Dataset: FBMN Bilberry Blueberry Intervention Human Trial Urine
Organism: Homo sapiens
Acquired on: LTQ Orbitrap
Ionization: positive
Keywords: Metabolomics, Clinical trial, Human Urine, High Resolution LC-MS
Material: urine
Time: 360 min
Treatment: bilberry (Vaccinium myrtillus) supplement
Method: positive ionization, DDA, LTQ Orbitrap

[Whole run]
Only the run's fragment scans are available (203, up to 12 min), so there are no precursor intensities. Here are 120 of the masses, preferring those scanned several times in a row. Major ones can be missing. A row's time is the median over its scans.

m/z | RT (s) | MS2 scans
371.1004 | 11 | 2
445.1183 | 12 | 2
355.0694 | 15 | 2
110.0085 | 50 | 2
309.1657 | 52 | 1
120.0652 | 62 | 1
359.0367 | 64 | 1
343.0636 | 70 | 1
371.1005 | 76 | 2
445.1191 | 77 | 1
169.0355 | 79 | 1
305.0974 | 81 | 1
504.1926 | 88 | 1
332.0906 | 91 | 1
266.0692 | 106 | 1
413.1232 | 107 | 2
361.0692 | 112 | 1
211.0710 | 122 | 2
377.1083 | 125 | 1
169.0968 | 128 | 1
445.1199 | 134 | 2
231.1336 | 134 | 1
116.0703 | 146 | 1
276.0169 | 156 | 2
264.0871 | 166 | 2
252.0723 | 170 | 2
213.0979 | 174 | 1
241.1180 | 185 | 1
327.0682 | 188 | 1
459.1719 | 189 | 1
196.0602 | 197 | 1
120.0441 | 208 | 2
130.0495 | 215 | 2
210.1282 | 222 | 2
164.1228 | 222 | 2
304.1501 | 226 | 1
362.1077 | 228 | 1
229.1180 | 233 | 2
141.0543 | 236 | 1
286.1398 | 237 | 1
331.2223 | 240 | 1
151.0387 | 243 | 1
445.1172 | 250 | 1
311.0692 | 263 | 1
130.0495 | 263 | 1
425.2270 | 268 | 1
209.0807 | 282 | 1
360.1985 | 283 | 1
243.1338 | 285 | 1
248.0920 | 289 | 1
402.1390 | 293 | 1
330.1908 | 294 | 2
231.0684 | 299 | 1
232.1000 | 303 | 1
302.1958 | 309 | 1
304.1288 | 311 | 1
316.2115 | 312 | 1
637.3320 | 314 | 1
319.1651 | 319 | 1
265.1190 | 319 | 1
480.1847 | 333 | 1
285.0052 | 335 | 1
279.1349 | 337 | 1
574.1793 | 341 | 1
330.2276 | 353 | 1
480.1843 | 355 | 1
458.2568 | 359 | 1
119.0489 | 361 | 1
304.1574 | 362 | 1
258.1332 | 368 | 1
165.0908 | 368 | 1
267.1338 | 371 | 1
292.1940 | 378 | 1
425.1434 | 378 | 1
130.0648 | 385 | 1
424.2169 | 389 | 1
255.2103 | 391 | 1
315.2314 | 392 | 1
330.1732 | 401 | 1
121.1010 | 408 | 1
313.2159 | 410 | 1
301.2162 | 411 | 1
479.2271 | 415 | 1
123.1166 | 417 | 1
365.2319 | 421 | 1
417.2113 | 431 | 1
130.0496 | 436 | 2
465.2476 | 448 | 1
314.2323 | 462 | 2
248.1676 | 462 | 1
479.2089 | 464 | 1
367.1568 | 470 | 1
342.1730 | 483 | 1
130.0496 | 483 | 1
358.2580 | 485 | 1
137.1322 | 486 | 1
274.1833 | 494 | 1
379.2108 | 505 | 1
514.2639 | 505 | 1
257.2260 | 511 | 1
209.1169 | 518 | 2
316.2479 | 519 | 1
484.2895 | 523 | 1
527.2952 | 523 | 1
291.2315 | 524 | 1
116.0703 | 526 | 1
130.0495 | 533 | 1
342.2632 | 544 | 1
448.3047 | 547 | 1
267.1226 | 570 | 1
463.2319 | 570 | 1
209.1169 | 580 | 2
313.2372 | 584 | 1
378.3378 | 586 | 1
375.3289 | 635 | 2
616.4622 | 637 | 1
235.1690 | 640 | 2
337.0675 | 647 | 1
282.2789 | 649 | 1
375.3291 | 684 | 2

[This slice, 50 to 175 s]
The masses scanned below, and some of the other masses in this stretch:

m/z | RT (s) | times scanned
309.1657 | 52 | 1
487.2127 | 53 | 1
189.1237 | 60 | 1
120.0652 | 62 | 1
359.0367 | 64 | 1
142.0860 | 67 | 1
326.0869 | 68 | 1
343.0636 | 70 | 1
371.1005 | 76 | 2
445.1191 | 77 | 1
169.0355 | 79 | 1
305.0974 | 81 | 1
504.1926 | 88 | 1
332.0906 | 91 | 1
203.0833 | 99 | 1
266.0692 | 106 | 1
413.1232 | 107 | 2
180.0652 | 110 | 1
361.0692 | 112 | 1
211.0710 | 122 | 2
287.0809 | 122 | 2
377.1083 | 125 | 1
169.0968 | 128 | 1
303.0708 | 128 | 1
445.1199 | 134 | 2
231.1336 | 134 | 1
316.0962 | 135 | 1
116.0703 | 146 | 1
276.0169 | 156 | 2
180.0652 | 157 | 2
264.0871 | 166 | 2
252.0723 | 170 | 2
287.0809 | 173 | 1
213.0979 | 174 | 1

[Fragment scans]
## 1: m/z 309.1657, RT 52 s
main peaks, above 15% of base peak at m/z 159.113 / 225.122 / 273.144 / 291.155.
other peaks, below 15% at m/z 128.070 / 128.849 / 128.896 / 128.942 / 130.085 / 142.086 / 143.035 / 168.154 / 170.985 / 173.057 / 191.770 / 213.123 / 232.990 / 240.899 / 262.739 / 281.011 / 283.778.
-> C12H25N2O7+; most likely C12H24N2O7 as [M+H]+. No structure assigned. Confidence 0.96.
Annotated peaks: 291.155: C12H23N2O6+ | 273.144: C12H21N2O5+ | 225.122: C11H17N2O3+ | 159.113: C7H15N2O2+ | 142.086: C7H12NO2+ | 128.070: C6H10NO2+
Candidates for C12H24N2O7 [M+H]+, with the chance of each: 13% fructosyl-lysine, NC(CCCCNCC(=O)C(O)C(O)C(O)CO)C(=O)O | 87% none of these

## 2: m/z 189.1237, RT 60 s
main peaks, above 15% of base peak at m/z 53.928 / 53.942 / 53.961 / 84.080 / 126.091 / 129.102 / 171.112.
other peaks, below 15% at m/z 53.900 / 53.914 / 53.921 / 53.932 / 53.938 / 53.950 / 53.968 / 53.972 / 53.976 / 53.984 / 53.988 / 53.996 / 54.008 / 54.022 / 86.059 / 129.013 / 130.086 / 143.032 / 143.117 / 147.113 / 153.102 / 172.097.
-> Tentatively N-alpha-acetyllysine, CC(=O)NC(CCCCN)C(=O)O (C8H16N2O3, [M+H]+).

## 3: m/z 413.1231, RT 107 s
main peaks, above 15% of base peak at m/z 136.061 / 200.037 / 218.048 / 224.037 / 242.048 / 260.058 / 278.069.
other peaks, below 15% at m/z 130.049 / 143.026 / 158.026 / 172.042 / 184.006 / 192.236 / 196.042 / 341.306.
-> C15H21N6O6S+; most likely C15H20N6O6S as [M+H]+. No structure assigned. Confidence 0.97. Likely class: 5'-deoxyribonucleosides.
Annotated peaks: 278.069: C10H16NO6S+ | 260.058: C10H14NO5S+ | 242.048: C10H12NO4S+ | 224.037: C10H10NO3S+ | 218.048: C8H12NO4S+ | 200.037: C8H10NO3S+ | 196.042: C9H10NO2S+ | 172.042: C7H10NO2S+ | 158.026: C6H8NO2S+ | 136.061: C5H6N5+ | 130.049: C5H8NO3+
Candidates for C15H20N6O6S [M+H]+, with the chance of each: 19% CC(=O)NC(CSCC1OC(n2cnc3c(N)ncnc32)C(O)C1O)C(=O)O (in silico) | 81% none of these

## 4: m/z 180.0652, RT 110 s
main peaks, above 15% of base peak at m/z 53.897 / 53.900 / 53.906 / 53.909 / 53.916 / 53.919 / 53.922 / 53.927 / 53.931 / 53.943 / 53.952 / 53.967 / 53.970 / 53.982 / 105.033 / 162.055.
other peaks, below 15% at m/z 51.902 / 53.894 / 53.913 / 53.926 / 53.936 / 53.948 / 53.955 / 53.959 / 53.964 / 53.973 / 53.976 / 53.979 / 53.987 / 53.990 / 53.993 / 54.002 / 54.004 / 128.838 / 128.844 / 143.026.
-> Composition C9H10NO3+; not identified further. A better scan would help confirm this. Much of the strong signal is not assigned to this ion.

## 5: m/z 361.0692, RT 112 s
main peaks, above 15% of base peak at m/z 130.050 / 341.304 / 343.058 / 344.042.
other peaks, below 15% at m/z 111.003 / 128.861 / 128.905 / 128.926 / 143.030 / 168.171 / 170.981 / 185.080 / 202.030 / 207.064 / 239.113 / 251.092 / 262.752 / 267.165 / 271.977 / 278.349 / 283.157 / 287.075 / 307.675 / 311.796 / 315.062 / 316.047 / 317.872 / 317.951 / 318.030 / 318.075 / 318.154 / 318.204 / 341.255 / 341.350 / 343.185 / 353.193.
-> Tentative composition C16H14ClN4O4+. Confidence 0.89.
Annotated peaks: 344.042: C16H11ClN3O4+ | 343.058: C16H12ClN4O3+ | 316.047: C15H11ClN3O3+ | 251.092: C14H11N4O+ | 130.050: C5H8NO3+

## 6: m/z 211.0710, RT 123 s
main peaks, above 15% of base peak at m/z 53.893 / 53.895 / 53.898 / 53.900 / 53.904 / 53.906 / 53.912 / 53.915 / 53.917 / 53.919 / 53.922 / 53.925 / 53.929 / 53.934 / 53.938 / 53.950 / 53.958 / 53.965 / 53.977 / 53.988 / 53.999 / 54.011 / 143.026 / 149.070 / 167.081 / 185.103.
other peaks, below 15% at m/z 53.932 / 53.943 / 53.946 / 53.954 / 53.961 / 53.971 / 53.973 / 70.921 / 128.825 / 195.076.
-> Tentative composition C9H11N2O4+. Much of the strong signal is not assigned to this ion.

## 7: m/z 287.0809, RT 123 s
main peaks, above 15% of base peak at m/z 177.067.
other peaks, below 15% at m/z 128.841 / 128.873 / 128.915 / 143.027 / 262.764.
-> C9H21O6P2+; most likely C9H20O6P2 as [M+H]+. No structure assigned. A better scan would help confirm this. Confidence 0.70.
Annotated peaks: 177.067: C7H14O3P+
Candidates for C9H20O6P2 [M+H]+, with the chance of each: 24% CCC1(COP(C)(=O)OC)COP(C)(=O)OC1 | 76% none of these

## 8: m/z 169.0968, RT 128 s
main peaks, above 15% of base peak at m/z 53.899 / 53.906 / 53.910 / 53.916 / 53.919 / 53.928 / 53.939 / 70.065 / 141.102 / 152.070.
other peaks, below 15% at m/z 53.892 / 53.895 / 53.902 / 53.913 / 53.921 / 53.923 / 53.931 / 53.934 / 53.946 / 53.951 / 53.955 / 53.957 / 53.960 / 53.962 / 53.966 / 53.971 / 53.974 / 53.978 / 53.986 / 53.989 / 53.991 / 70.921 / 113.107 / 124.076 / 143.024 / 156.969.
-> C8H13N2O2+; most likely C8H12N2O2 as [M+H]+. No structure assigned. Much of the strong signal is not assigned to this ion.

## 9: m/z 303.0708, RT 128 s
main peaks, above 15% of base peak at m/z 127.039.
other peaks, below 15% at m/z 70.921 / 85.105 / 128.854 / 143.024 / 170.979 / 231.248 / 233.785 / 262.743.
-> Tentative composition C12H15O9+. This ion alone may not settle the call. Confidence 0.69.
Annotated peaks: 127.039: C6H7O3+

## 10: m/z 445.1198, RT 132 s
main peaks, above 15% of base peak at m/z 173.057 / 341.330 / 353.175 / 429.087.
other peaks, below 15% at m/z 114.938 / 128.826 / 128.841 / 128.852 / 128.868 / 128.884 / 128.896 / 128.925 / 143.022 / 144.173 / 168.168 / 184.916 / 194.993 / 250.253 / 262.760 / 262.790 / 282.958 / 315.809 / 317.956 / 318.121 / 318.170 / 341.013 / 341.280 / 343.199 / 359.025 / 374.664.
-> Likely siloxane background ion. A better scan would help confirm this. Confidence 0.93.

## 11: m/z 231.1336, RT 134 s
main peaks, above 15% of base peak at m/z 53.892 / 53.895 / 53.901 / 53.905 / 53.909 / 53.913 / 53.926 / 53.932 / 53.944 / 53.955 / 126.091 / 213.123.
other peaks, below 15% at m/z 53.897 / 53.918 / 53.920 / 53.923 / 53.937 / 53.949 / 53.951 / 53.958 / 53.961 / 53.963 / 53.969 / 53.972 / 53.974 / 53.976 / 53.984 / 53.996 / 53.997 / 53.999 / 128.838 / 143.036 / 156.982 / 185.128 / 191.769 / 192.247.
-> Tentatively N,N'-Diacetyl-lysine, CC(=O)NCCCCC(NC(C)=O)C(=O)O or a related isomer (C10H18N2O4, [M+H]+). Much of the strong signal is not assigned to this ion.

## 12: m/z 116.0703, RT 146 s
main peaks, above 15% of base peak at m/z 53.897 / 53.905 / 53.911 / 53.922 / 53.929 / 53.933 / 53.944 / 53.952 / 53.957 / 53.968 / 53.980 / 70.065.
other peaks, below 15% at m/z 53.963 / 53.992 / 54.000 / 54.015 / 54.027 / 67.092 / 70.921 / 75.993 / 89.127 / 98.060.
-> Tentative composition C5H10NO2+. Much of the strong signal is not assigned to this ion.

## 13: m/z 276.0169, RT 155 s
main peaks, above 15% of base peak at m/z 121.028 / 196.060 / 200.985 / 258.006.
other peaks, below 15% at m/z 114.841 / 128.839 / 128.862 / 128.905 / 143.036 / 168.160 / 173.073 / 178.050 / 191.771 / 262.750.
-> [M+H]+ of C9H9NO7S; probably 4-Hydroxyhippuric acid sulfate, O=C(O)CNC(=O)c1cccc(OS(=O)(=O)O)c1 or a near isomer. Confidence 0.79. Likely class: Carboxylic acids and derivatives.
Annotated peaks: 258.006: C9H8NO6S+ | 200.985: C7H5O5S+ | 196.060: C9H10NO4+ | 121.028: C7H5O2+
Candidates for C9H9NO7S [M+H]+, with the chance of each: 46% 4-Hydroxyhippuric acid sulfate, O=C(O)CNC(=O)c1cccc(OS(=O)(=O)O)c1 | 5% O=C(O)CNC(=O)c1ccccc1OS(=O)(=O)O (in silico) | 49% none of these

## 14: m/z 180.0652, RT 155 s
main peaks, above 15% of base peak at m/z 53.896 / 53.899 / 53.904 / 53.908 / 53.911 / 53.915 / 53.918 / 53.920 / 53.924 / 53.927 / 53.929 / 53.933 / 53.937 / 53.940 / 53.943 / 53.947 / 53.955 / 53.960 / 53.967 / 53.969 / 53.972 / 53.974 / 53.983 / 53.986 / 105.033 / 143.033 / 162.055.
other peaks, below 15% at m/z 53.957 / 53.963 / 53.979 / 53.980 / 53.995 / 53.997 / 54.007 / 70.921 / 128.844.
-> Composition C9H10NO3+; not identified further. A better scan would help confirm this. Much of the strong signal is not assigned to this ion.

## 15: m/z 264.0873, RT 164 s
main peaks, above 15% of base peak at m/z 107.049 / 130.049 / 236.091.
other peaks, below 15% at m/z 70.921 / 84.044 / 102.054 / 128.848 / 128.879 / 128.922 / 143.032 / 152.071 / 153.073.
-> C13H14NO5+; most likely C13H13NO5 as [M+H]+. No structure assigned. Confidence 0.71. Likely class: Carboxylic acids and derivatives.
Annotated peaks: 236.091: C12H14NO4+ | 152.071: C8H10NO2+ | 130.049: C5H8NO3+ | 107.049: C7H7O+ | 102.054: C4H8NO2+ | 84.044: C4H6NO+
Candidates for C13H13NO5 [M+H]+, with the chance of each: 15% O=C(O)C1CCC(=O)N1C(=O)Cc1ccc(O)cc1 (in silico) | 85% none of these

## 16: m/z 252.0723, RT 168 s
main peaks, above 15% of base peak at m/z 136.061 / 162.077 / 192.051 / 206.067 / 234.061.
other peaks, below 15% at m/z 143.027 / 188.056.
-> Tentatively 2-(9H-purin-6-ylamino)butanedioic acid, O=C(O)CC(Nc1ncnc2[nH]cnc12)C(=O)O (C9H9N5O4, [M+H]+). Confidence 0.67. Likely class: Carboxylic acids and derivatives.
Annotated peaks: 234.061: C9H8N5O3+ | 206.067: C8H8N5O2+ | 192.051: C7H6N5O2+ | 188.056: C8H6N5O+ | 162.077: C7H8N5+ | 136.061: C5H6N5+
Candidates for C9H9N5O4 [M+H]+, with the chance of each: 67% 2-(9H-purin-6-ylamino)butanedioic acid, O=C(O)CC(Nc1ncnc2[nH]cnc12)C(=O)O | 33% none of these

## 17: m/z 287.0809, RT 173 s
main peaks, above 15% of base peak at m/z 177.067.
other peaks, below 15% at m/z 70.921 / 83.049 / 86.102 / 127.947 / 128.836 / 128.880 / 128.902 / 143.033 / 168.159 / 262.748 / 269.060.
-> Tentative composition C9H21O6P2+. A better scan would help confirm this. Confidence 0.72.
Annotated peaks: 177.067: C7H14O3P+
Candidates for C9H20O6P2 [M+H]+, with the chance of each: 24% CCC1(COP(C)(=O)OC)COP(C)(=O)OC1 | 76% none of these

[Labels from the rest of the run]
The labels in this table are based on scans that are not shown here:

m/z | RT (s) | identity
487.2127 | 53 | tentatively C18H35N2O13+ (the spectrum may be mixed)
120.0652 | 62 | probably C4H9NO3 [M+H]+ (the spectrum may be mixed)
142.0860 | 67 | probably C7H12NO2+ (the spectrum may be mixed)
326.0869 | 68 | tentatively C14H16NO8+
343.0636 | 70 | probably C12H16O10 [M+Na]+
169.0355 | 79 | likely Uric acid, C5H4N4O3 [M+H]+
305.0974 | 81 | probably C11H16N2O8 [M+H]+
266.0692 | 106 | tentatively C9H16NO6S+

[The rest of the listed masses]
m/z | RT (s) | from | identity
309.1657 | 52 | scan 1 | probably C12H24N2O7 [M+H]+
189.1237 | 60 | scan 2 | tentatively N-alpha-acetyllysine, C8H16N2O3 [M+H]+
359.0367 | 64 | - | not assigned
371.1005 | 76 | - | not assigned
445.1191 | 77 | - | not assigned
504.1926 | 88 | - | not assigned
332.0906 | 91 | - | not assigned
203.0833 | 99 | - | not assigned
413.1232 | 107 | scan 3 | probably C15H20N6O6S [M+H]+
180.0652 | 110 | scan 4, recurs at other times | probably C9H10NO3+ (the spectrum may be mixed) (perhaps background, or a peak's tail)
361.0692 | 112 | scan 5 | tentatively C16H14ClN4O4+
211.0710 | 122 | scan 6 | tentatively C9H11N2O4+ (the spectrum may be mixed)
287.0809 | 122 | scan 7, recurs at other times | probably C9H20O6P2 [M+H]+ (perhaps background, or a peak's tail)
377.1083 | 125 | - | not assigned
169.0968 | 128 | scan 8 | probably C8H12N2O2 [M+H]+ (the spectrum may be mixed)
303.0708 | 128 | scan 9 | tentatively C12H15O9+
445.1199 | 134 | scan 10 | probably a siloxane background ion
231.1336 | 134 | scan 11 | tentatively N,N'-Diacetyl-lysine or an isomer, C10H18N2O4 [M+H]+ (the spectrum may be mixed)
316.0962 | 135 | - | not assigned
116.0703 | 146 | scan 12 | tentatively C5H10NO2+ (the spectrum may be mixed)
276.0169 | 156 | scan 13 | likely 4-Hydroxyhippuric acid sulfate or an isomer, C9H9NO7S [M+H]+
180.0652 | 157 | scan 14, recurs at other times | probably C9H10NO3+ (the spectrum may be mixed) (perhaps background, or a peak's tail)
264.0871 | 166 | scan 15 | probably C13H13NO5 [M+H]+
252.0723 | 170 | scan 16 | tentatively 2-(9H-purin-6-ylamino)butanedioic acid, C9H9N5O4 [M+H]+
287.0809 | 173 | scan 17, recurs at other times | tentatively C9H21O6P2+ (perhaps background, or a peak's tail)
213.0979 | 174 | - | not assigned